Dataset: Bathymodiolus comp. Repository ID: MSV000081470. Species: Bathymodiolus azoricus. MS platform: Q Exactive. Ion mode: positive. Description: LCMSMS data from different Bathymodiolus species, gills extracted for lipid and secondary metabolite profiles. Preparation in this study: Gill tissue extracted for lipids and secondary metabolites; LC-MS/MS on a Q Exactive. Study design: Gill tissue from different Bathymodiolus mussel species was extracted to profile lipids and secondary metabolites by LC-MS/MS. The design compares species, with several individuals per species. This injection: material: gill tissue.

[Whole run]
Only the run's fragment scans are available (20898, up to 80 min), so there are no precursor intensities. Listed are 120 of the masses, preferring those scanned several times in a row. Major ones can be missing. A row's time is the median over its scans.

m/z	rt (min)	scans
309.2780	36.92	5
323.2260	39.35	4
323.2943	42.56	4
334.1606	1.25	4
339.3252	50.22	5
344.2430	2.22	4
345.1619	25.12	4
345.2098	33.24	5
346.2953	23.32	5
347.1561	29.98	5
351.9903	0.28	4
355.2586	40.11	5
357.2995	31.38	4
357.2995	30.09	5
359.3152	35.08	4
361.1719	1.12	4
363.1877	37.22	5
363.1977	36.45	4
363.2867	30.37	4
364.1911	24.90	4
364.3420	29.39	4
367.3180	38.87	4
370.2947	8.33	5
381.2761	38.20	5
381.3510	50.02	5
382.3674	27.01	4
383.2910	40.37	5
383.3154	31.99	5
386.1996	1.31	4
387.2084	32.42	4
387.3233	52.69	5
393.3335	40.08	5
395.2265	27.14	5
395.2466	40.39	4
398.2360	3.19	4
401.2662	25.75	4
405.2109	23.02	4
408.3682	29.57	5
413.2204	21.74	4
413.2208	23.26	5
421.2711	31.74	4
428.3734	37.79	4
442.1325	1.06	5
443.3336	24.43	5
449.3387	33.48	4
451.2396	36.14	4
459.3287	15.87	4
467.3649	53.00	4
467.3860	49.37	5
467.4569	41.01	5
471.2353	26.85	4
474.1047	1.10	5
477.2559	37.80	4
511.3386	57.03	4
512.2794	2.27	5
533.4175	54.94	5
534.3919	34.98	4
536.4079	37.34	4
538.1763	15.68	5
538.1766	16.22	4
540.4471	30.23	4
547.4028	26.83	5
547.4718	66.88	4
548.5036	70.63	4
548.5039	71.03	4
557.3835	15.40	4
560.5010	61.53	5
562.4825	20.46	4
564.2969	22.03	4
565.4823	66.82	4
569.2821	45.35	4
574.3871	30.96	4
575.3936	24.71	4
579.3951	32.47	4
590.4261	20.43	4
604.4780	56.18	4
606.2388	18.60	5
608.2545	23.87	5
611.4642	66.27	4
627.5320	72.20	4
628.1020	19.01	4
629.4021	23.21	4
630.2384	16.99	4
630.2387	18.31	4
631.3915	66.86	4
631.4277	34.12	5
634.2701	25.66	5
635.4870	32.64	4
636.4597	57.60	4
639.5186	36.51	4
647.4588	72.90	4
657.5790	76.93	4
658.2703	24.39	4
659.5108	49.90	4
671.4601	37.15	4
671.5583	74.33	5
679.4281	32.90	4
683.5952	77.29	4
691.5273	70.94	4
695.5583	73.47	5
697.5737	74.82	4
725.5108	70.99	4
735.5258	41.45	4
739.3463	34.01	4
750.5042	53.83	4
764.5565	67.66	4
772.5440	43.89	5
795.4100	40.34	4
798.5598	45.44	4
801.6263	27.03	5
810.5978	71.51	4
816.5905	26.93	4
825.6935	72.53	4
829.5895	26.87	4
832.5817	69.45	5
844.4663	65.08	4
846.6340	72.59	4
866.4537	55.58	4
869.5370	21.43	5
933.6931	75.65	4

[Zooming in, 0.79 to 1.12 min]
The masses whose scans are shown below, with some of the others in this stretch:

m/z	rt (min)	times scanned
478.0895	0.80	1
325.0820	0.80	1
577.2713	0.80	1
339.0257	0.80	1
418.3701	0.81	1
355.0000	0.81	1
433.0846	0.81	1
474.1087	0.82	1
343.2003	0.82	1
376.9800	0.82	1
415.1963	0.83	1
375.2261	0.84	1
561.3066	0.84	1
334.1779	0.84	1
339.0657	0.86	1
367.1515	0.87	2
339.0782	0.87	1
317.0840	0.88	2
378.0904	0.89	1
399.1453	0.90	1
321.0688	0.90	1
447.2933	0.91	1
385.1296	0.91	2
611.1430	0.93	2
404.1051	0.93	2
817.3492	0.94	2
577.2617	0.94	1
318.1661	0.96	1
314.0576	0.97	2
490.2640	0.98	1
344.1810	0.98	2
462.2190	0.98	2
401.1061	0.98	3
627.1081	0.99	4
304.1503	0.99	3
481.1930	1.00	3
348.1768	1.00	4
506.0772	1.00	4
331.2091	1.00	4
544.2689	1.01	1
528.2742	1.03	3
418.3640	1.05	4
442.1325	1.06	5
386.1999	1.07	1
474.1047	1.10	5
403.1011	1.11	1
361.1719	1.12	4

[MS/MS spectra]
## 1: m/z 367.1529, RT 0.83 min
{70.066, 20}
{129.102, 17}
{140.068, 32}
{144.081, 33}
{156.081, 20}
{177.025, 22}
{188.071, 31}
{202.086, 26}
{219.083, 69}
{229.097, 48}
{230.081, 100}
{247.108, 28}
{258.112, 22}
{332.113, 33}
By mass alone: 156.081 C11H10N+, 144.081 C10H10N+, 129.102 C6H13N2O+, 70.066 C4H8N+. Often a marker: 70.066 (proline immonium); isomers are possible.

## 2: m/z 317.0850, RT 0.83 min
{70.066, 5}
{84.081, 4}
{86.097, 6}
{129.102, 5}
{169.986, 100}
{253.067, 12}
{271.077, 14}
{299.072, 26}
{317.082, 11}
By mass alone: 86.097 C5H12N+.

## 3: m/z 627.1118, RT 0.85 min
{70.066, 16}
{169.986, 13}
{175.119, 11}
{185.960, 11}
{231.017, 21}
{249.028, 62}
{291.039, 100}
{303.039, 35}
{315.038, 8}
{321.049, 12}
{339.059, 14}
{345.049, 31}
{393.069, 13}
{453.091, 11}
By mass alone: 70.066 C4H8N+. Often a marker: 70.066 (proline immonium); isomers are possible.

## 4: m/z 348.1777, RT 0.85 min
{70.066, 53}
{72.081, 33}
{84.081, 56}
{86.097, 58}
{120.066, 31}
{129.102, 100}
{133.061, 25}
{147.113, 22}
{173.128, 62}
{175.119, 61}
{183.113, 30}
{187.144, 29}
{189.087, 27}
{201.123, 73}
Likely formula C14H25N3O7 ([M+H]+, ion C14H26N3O7+). Confidence 0.98. Class: Polypeptides.
Peak assignments: 201.123 = C9H17N2O3+; 189.087 = C7H13N2O4+; 183.113 = C9H15N2O2+; 173.128 = C8H17N2O2+; 147.113 = C6H15N2O2+; 133.061 = C4H9N2O3+; 129.102 = C6H13N2O+; 120.066 = C4H10NO3+; 86.097 = C5H12N+; 84.081 = C5H10N+; 72.081 = C4H10N+; 70.066 = C4H8N+

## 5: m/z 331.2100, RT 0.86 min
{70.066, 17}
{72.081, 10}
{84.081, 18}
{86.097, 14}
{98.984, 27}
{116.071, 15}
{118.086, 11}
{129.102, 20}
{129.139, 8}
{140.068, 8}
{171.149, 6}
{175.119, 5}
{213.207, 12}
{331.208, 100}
By mass alone: 129.139 C7H17N2+, 118.086 C5H12NO2+, 116.071 C5H10NO2+, 86.097 C5H12N+, 84.081 C5H10N+, 72.081 C4H10N+, 70.066 C4H8N+. Often a marker: 86.097 (leucine or isoleucine immonium), 84.081 (lysine or pipecolate immonium), 70.066 (proline immonium); isomers are possible.

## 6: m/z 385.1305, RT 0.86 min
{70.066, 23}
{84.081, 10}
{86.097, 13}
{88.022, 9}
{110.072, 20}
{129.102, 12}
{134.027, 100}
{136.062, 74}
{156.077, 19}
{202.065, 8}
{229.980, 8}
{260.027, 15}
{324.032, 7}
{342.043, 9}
[M+H]+ of C14H20N6O5S; probably S-adenosylhomocysteine, Nc1ncnc2c1ncn2C1OC(CSCCC(N)C(=O)O)C(O)C1O or a near isomer. Confidence 0.71.
Ranked candidates for C14H20N6O5S [M+H]+: S-adenosylhomocysteine, Nc1ncnc2c1ncn2C1OC(CSCCC(N)C(=O)O)C(O)C1O, p=31%; none of these, p=69%
Peak assignments: 202.065 = C7H12N3O2S+; 156.077 = C6H10N3O2+; 134.027 = C4H8NO2S+; 129.102 = C6H13N2O+; 110.072 = C5H8N3+; 88.022 = C3H6NS+; 86.097 = C5H12N+; 84.081 = C5H10N+; 70.066 = C4H8N+

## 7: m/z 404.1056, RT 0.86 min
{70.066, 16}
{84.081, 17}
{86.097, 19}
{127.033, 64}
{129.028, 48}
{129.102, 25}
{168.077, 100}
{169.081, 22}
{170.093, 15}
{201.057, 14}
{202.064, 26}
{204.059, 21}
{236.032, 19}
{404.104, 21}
By mass alone: 170.093 C7H12N3O2+, 168.077 C7H10N3O2+, 86.097 C5H12N+, 84.081 C5H10N+, 70.066 C4H8N+. Often a marker: 86.097 (leucine or isoleucine immonium), 84.081 (lysine or pipecolate immonium), 70.066 (proline immonium); isomers are possible. Tentative formulas, best first: C14H22N5O5S2+, score 0.09.

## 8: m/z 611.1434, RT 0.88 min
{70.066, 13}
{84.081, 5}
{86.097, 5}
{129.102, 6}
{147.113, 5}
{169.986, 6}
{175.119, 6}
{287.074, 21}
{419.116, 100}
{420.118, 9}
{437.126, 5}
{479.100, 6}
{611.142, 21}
By mass alone: 129.102 C6H13N2O+, 86.097 C5H12N+, 70.066 C4H8N+.

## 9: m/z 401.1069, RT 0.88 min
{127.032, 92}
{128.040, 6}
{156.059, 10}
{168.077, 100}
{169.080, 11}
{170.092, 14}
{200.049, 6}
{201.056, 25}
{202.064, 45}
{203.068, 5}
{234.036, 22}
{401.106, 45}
Likely formula C14H20N6O4S2 ([M+H]+, ion C14H21N6O4S2+). Confidence 0.95. Class: Carboxylic acids and derivatives.
Ranked candidates for C14H20N6O4S2 [M+H]+: ovothiol A disulfide, Cn1cnc(SSc2ncn(C)c2CC(N)C(=O)O)c1CC(N)C(=O)O, p=44%; Cn1cnc(CC(N)C(=O)O)c1SSc1c(CC(N)C(=O)O)ncn1C, p=14%; none of these, p=42%
Peak assignments: 401.106 = C14H21N6O4S2+ precursor; 234.036 = C7H12N3O2S2+; 202.064 = C7H12N3O2S+; 200.049 = C7H10N3O2S+; 170.092 = C7H12N3O2+; 168.077 = C7H10N3O2+; 156.059 = C6H10N3S+; 127.032 = C5H7N2S+

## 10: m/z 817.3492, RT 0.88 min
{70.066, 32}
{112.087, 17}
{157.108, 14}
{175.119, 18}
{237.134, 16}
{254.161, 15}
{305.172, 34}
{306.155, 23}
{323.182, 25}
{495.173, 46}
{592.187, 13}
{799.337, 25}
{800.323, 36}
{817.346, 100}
Precursor loses NH3 to 800.323. By mass alone: 112.087 C5H10N3+, 70.066 C4H8N+. Often a marker: 70.066 (proline immonium); isomers are possible.

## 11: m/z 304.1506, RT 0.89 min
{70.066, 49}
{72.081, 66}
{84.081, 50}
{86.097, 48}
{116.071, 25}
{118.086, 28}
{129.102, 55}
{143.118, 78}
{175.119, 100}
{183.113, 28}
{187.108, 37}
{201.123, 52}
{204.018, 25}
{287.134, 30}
Likely formula C12H21N3O6 ([M+H]+, ion C12H22N3O6+). Confidence 0.99.
Peak assignments: 201.123 = C9H17N2O3+; 187.108 = C8H15N2O3+; 183.113 = C9H15N2O2+; 143.118 = C7H15N2O+; 129.102 = C6H13N2O+; 118.086 = C5H12NO2+; 116.071 = C5H10NO2+; 86.097 = C5H12N+; 84.081 = C5H10N+; 72.081 = C4H10N+; 70.066 = C4H8N+

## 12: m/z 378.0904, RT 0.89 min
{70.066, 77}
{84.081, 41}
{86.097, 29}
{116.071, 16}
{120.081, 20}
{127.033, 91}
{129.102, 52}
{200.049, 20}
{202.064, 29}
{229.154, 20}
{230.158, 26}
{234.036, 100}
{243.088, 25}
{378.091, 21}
Likely formula C12H19N5O5S2 ([M+H]+, ion C12H20N5O5S2+). This scan alone may not settle the call. Confidence 0.72.
Ranked candidates for C12H19N5O5S2 [M+H]+: Cn1cnc(SSCC(N)C(=O)NCC(=O)O)c1CC(N)C(=O)O (in silico), p=12%; none of these, p=88%
Peak assignments: 378.091 = C12H20N5O5S2+ precursor; 234.036 = C7H12N3O2S2+; 202.064 = C7H12N3O2S+; 200.049 = C7H10N3O2S+; 129.102 = C6H13N2O+; 127.033 = C5H7N2S+; 120.081 = C8H10N+; 116.071 = C5H10NO2+; 86.097 = C5H12N+; 84.081 = C5H10N+; 70.066 = C4H8N+

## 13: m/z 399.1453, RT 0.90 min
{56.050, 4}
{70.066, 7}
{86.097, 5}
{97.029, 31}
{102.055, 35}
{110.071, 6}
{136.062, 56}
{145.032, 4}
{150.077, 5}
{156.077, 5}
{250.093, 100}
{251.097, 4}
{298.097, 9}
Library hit: S-adenosyl-L-methionine; C15H22N6O5S; [M+H]+; C[S+](CCC(N)C(=O)[O-])CC1OC(n2cnc3c(N)ncnc32)C(O)C1O. Belongs to Nucleosides, nucleotides, and analogues > 5-deoxyribonucleosides.
Peak assignments: 298.097 = C11H16N5O3S+; 250.093 = C10H12N5O3+ (piece *CC1OC(n2cnc3c(N)ncnc32)C(O)C1O); 145.032 = C6H9O2S+; 102.055 = C4H8NO2+; 97.029 = C5H5O2+; 56.050 = C3H6N+

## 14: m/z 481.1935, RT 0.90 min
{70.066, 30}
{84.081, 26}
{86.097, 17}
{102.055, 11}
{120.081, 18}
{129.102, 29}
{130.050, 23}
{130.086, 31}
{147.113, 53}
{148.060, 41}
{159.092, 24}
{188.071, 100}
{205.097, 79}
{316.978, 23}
By mass alone: 159.092 C10H11N2+, 147.113 C6H15N2O2+, 130.050 C5H8NO3+, 129.102 C6H13N2O+, 120.081 C8H10N+, 102.055 C4H8NO2+, 86.097 C5H12N+, 84.081 C5H10N+, 70.066 C4H8N+. Often a marker: 159.092 (tryptophan immonium), 120.081 (phenylalanine immonium), 86.097 (leucine or isoleucine immonium); isomers are possible.

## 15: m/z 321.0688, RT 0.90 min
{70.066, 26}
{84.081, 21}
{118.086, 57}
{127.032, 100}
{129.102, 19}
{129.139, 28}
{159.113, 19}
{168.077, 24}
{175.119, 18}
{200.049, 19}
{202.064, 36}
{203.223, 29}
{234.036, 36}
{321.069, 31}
Ion formula probably C10H17N4O4S2+. Confidence 0.67.
Ranked candidates for C10H16N4O4S2 [M+H]+: NC(CSSCC(NCc1cnc[nH]1)C(=O)O)C(=O)O (in silico), p=11%; none of these, p=89%
Peak assignments: 321.069 = C10H17N4O4S2+ precursor; 234.036 = C7H12N3O2S2+; 202.064 = C7H12N3O2S+; 200.049 = C7H10N3O2S+; 175.119 = C6H15N4O2+; 168.077 = C7H10N3O2+; 159.113 = C7H15N2O2+; 129.139 = C7H17N2+; 129.102 = C6H13N2O+; 127.032 = C5H7N2S+; 118.086 = C5H12NO2+; 84.081 = C5H10N+; 70.066 = C4H8N+

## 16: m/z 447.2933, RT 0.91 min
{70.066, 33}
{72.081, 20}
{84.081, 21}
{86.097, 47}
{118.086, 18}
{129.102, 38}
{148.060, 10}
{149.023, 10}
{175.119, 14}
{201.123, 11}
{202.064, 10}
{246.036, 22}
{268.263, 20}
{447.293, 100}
By mass alone: 129.102 C6H13N2O+, 118.086 C5H12NO2+, 86.097 C5H12N+, 84.081 C5H10N+, 72.081 C4H10N+, 70.066 C4H8N+. Often a marker: 86.097 (leucine or isoleucine immonium), 84.081 (lysine or pipecolate immonium), 70.066 (proline immonium); isomers are possible.

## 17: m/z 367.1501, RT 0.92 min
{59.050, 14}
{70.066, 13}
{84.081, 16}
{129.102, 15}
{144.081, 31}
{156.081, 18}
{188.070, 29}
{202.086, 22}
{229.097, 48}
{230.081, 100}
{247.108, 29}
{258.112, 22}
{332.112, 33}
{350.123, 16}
[M+H]+ of C17H22N2O7; probably 1-beta-D-Glucopyranosyl-L-tryptophan, NC(Cc1cn(C2OC(CO)C(O)C(O)C2O)c2ccccc12)C(=O)O or a near isomer. Confidence 0.73.
Peak assignments: 332.112 = C17H18NO6+; 258.112 = C15H16NO3+; 247.108 = C13H15N2O3+; 230.081 = C13H12NO3+; 229.097 = C13H13N2O2+; 202.086 = C12H12NO2+; 188.070 = C11H10NO2+; 156.081 = C11H10N+; 144.081 = C10H10N+; 129.102 = C6H13N2O+; 84.081 = C5H10N+; 70.066 = C4H8N+; 59.050 = C3H7O+

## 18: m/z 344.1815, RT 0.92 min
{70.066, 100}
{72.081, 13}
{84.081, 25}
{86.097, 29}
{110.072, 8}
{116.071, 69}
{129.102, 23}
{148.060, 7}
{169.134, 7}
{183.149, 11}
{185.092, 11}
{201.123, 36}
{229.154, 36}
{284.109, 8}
Likely formula C15H25N3O6 ([M+H]+, ion C15H26N3O6+). Confidence 0.92.
Peak assignments: 229.154 = C11H21N2O3+; 201.123 = C9H17N2O3+; 185.092 = C8H13N2O3+; 183.149 = C10H19N2O+; 169.134 = C9H17N2O+; 148.060 = C5H10NO4+; 129.102 = C6H13N2O+; 116.071 = C5H10NO2+; 110.072 = C5H8N3+; 86.097 = C5H12N+; 84.081 = C5H10N+; 72.081 = C4H10N+; 70.066 = C4H8N+

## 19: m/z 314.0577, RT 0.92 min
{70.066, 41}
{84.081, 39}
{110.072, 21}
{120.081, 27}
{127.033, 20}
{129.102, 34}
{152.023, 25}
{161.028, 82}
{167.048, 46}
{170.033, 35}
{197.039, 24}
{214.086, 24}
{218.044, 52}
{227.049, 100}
By mass alone: 110.072 C5H8N3+, 84.081 C5H10N+, 70.066 C4H8N+. Often a marker: 110.072 (histidine immonium), 84.081 (lysine or pipecolate immonium), 70.066 (proline immonium); isomers are possible.

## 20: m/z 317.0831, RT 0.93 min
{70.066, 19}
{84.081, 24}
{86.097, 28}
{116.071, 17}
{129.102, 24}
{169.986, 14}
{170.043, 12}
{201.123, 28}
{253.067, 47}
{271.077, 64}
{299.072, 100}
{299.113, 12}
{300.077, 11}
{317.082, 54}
By mass alone: 116.071 C5H10NO2+, 86.097 C5H12N+, 84.081 C5H10N+, 70.066 C4H8N+. Often a marker: 86.097 (leucine or isoleucine immonium), 84.081 (lysine or pipecolate immonium), 70.066 (proline immonium); isomers are possible.

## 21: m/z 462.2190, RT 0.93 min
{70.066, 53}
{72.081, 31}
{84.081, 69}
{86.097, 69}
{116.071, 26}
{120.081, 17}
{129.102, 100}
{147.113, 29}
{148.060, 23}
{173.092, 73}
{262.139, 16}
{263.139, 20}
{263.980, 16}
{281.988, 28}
Likely formula C18H31N5O9 ([M+H]+, ion C18H32N5O9+). Confidence 0.92.
Peak assignments: 263.139 = C14H19N2O3+; 173.092 = C7H13N2O3+; 148.060 = C5H10NO4+; 147.113 = C6H15N2O2+; 129.102 = C6H13N2O+; 120.081 = C8H10N+; 116.071 = C5H10NO2+; 86.097 = C5H12N+; 84.081 = C5H10N+; 72.081 = C4H10N+; 70.066 = C4H8N+

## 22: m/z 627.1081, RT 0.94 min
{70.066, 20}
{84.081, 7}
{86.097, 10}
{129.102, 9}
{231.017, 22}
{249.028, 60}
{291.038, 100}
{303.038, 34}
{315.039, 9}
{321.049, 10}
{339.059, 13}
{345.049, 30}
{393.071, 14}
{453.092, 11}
By mass alone: 129.102 C6H13N2O+, 86.097 C5H12N+, 84.081 C5H10N+, 70.066 C4H8N+. Often a marker: 70.066 (proline immonium); isomers are possible.

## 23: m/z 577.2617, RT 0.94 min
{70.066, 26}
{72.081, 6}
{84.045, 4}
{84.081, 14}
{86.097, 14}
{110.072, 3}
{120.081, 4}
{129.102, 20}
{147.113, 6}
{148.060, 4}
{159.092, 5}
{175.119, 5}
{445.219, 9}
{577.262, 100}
By mass alone: 159.092 C10H11N2+, 147.113 C6H15N2O2+, 129.102 C6H13N2O+, 120.081 C8H10N+, 110.072 C5H8N3+, 86.097 C5H12N+, 84.081 C5H10N+, 84.045 C4H6NO+, 72.081 C4H10N+, 70.066 C4H8N+. Often a marker: 159.092 (tryptophan immonium), 86.097 (leucine or isoleucine immonium), 84.081 (lysine or pipecolate immonium); isomers are possible. Tentative formulas, best first: C26H37N6O9+, score 0.10.

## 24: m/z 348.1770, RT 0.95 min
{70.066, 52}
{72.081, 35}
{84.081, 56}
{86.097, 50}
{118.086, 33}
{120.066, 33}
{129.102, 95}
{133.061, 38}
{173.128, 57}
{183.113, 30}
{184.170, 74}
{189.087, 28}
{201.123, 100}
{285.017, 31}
Likely formula C14H25N3O7 ([M+H]+, ion C14H26N3O7+). Confidence 1.00.
Peak assignments: 201.123 = C9H17N2O3+; 189.087 = C7H13N2O4+; 184.170 = C11H22NO+; 183.113 = C9H15N2O2+; 173.128 = C8H17N2O2+; 133.061 = C4H9N2O3+; 129.102 = C6H13N2O+; 120.066 = C4H10NO3+; 118.086 = C5H12NO2+; 86.097 = C5H12N+; 84.081 = C5H10N+; 72.081 = C4H10N+; 70.066 = C4H8N+

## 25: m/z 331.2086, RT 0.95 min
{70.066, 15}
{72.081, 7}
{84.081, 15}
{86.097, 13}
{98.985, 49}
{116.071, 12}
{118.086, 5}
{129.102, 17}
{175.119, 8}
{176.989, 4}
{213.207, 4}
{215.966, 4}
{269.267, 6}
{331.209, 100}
By mass alone: 129.102 C6H13N2O+, 118.086 C5H12NO2+, 116.071 C5H10NO2+, 86.097 C5H12N+, 84.081 C5H10N+, 72.081 C4H10N+, 70.066 C4H8N+. Often a marker: 86.097 (leucine or isoleucine immonium), 84.081 (lysine or pipecolate immonium), 70.066 (proline immonium); isomers are possible.

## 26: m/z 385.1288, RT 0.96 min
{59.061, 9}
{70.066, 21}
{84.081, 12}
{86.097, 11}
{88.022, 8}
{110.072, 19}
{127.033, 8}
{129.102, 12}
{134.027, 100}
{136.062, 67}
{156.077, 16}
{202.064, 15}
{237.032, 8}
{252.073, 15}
[M+H]+ of C14H20N6O5S; probably S-adenosylhomocysteine, Nc1ncnc2c1ncn2C1OC(CSCCC(N)C(=O)O)C(O)C1O or a near isomer. Confidence 0.71.
Ranked candidates for C14H20N6O5S [M+H]+: S-adenosylhomocysteine, Nc1ncnc2c1ncn2C1OC(CSCCC(N)C(=O)O)C(O)C1O, p=31%; none of these, p=69%
Peak assignments: 252.073 = C9H10N5O4+; 202.064 = C7H12N3O2S+; 156.077 = C6H10N3O2+; 134.027 = C4H8NO2S+; 129.102 = C6H13N2O+; 127.033 = C5H7N2S+; 110.072 = C5H8N3+; 88.022 = C3H6NS+; 86.097 = C5H12N+; 84.081 = C5H10N+; 70.066 = C4H8N+; 59.061 = C2H7N2+

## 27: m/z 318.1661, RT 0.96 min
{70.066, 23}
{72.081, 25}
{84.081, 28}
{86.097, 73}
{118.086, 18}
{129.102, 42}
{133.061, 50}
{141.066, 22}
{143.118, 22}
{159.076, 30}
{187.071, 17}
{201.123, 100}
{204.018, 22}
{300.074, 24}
Likely formula C13H23N3O6 ([M+H]+, ion C13H24N3O6+). Confidence 0.95.
Peak assignments: 201.123 = C9H17N2O3+; 187.071 = C7H11N2O4+; 159.076 = C6H11N2O3+; 143.118 = C7H15N2O+; 141.066 = C6H9N2O2+; 133.061 = C4H9N2O3+; 129.102 = C6H13N2O+; 118.086 = C5H12NO2+; 86.097 = C5H12N+; 84.081 = C5H10N+; 72.081 = C4H10N+; 70.066 = C4H8N+

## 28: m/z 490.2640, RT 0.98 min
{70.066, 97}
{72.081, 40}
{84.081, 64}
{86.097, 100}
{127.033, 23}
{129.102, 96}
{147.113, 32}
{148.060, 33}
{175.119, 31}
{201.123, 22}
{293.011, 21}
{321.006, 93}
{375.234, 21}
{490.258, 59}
By mass alone: 147.113 C6H15N2O2+, 129.102 C6H13N2O+, 86.097 C5H12N+, 84.081 C5H10N+, 72.081 C4H10N+, 70.066 C4H8N+. Often a marker: 86.097 (leucine or isoleucine immonium), 84.081 (lysine or pipecolate immonium), 70.066 (proline immonium); isomers are possible.

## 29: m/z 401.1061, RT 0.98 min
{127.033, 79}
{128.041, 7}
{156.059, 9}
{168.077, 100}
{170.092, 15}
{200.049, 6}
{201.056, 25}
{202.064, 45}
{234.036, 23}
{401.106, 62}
Likely formula C14H20N6O4S2 ([M+H]+, ion C14H21N6O4S2+). Confidence 0.95.
Ranked candidates for C14H20N6O4S2 [M+H]+: ovothiol A disulfide, Cn1cnc(SSc2ncn(C)c2CC(N)C(=O)O)c1CC(N)C(=O)O, p=44%; Cn1cnc(CC(N)C(=O)O)c1SSc1c(CC(N)C(=O)O)ncn1C, p=14%; none of these, p=42%
Peak assignments: 401.106 = C14H21N6O4S2+ precursor; 234.036 = C7H12N3O2S2+; 202.064 = C7H12N3O2S+; 200.049 = C7H10N3O2S+; 170.092 = C7H12N3O2+; 168.077 = C7H10N3O2+; 156.059 = C6H10N3S+; 127.033 = C5H7N2S+

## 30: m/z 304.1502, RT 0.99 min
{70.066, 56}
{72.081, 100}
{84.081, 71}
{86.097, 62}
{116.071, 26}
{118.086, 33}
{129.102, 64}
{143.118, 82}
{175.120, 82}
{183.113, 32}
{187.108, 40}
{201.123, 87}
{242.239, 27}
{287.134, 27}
Likely formula C12H21N3O6 ([M+H]+, ion C12H22N3O6+). Confidence 1.00.
Peak assignments: 201.123 = C9H17N2O3+; 187.108 = C8H15N2O3+; 183.113 = C9H15N2O2+; 143.118 = C7H15N2O+; 129.102 = C6H13N2O+; 118.086 = C5H12NO2+; 116.071 = C5H10NO2+; 86.097 = C5H12N+; 84.081 = C5H10N+; 72.081 = C4H10N+; 70.066 = C4H8N+

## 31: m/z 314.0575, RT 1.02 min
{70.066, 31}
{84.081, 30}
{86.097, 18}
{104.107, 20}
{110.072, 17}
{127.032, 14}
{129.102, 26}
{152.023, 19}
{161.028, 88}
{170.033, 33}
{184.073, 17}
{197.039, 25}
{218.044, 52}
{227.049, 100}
By mass alone: 110.072 C5H8N3+, 104.107 C5H14NO+, 86.097 C5H12N+, 84.081 C5H10N+, 70.066 C4H8N+. Often a marker: 110.072 (histidine immonium), 104.107 (choline), 84.081 (lysine or pipecolate immonium); isomers are possible.

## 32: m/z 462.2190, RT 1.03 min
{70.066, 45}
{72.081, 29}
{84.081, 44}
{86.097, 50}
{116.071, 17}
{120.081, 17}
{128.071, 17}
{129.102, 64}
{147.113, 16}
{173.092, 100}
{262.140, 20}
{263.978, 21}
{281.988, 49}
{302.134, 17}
Likely formula C18H31N5O9 ([M+H]+, ion C18H32N5O9+). Confidence 0.95.
Peak assignments: 302.134 = C12H20N3O6+; 262.140 = C10H20N3O5+; 173.092 = C7H13N2O3+; 147.113 = C6H15N2O2+; 129.102 = C6H13N2O+; 128.071 = C6H10NO2+; 120.081 = C8H10N+; 116.071 = C5H10NO2+; 86.097 = C5H12N+; 84.081 = C5H10N+; 72.081 = C4H10N+; 70.066 = C4H8N+

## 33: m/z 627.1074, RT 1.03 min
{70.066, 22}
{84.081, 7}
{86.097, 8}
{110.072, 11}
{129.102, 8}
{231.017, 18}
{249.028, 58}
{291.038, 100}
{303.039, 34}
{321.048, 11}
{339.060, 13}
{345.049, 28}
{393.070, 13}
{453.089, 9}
By mass alone: 129.102 C6H13N2O+, 110.072 C5H8N3+, 86.097 C5H12N+, 84.081 C5H10N+, 70.066 C4H8N+. Often a marker: 70.066 (proline immonium); isomers are possible.

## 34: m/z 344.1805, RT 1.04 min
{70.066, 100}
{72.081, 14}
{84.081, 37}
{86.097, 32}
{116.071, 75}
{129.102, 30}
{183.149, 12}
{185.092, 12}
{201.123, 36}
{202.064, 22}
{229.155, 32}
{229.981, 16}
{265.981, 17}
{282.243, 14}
Likely formula C15H25N3O6 ([M+H]+, ion C15H26N3O6+). Confidence 0.91.
Peak assignments: 229.155 = C11H21N2O3+; 201.123 = C9H17N2O3+; 185.092 = C8H13N2O3+; 183.149 = C10H19N2O+; 129.102 = C6H13N2O+; 116.071 = C5H10NO2+; 86.097 = C5H12N+; 84.081 = C5H10N+; 72.081 = C4H10N+; 70.066 = C4H8N+

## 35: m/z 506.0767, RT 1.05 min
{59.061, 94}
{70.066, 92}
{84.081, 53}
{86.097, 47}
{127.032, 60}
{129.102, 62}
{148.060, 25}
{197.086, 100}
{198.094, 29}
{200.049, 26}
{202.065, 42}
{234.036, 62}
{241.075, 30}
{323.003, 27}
By mass alone: 86.097 C5H12N+, 84.081 C5H10N+, 70.066 C4H8N+, 59.061 C2H7N2+. Often a marker: 86.097 (leucine or isoleucine immonium), 84.081 (lysine or pipecolate immonium), 70.066 (proline immonium); isomers are possible.

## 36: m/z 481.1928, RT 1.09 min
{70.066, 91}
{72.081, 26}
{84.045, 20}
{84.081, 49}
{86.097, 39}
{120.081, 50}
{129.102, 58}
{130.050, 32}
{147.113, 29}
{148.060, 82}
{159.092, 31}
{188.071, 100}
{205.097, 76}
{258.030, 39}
By mass alone: 159.092 C10H11N2+, 147.113 C6H15N2O2+, 130.050 C5H8NO3+, 120.081 C8H10N+, 86.097 C5H12N+, 84.081 C5H10N+, 84.045 C4H6NO+, 72.081 C4H10N+, 70.066 C4H8N+. Often a marker: 159.092 (tryptophan immonium), 120.081 (phenylalanine immonium), 86.097 (leucine or isoleucine immonium); isomers are possible. Tentative formulas, best first: C21H29N4O9+, score 0.10.

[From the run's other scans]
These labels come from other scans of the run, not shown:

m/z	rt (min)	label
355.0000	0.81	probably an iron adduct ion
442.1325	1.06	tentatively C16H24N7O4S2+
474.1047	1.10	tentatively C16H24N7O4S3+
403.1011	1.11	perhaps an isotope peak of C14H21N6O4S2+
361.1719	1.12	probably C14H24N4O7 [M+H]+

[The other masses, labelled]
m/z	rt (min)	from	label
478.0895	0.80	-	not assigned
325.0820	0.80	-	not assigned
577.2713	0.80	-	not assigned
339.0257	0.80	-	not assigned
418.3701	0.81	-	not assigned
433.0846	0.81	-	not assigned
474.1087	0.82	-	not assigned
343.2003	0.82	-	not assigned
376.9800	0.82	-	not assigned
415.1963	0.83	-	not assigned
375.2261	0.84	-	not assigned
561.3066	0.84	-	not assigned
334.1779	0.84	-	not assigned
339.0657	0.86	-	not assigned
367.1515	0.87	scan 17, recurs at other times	likely 1-beta-D-Glucopyranosyl-L-tryptophan or an isomer, C17H22N2O7 [M+H]+ (perhaps background, or a peak's tail)
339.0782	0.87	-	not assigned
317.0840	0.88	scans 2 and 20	not assigned
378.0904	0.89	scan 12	probably C12H19N5O5S2 [M+H]+
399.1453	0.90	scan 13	putatively S-adenosyl-L-methionine, C15H22N6O5S [M+H]+
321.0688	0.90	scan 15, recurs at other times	tentatively C10H17N4O4S2+ (perhaps background, or a peak's tail)
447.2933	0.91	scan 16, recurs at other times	not assigned (perhaps background, or a peak's tail)
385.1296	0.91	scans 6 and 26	likely S-adenosylhomocysteine or an isomer, C14H20N6O5S [M+H]+
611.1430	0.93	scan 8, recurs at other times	not assigned (perhaps background, or a peak's tail)
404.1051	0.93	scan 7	not assigned
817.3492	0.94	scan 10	not assigned
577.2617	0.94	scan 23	not assigned
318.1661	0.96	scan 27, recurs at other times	probably C13H23N3O6 [M+H]+ (perhaps background, or a peak's tail)
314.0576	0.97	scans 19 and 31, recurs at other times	not assigned (perhaps background, or a peak's tail)
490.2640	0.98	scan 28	not assigned
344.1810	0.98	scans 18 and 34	probably C15H25N3O6 [M+H]+
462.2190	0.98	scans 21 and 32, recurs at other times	probably C18H31N5O9 [M+H]+ (perhaps background, or a peak's tail)
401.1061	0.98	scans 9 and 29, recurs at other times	probably C14H20N6O4S2 [M+H]+ (perhaps background, or a peak's tail)
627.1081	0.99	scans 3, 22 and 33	not assigned
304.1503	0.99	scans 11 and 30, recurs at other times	probably C12H21N3O6 [M+H]+ (perhaps background, or a peak's tail)
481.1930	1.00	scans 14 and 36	not assigned
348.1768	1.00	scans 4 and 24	probably C14H25N3O7 [M+H]+
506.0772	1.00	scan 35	not assigned
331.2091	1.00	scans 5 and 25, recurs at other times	not assigned (perhaps background, or a peak's tail)
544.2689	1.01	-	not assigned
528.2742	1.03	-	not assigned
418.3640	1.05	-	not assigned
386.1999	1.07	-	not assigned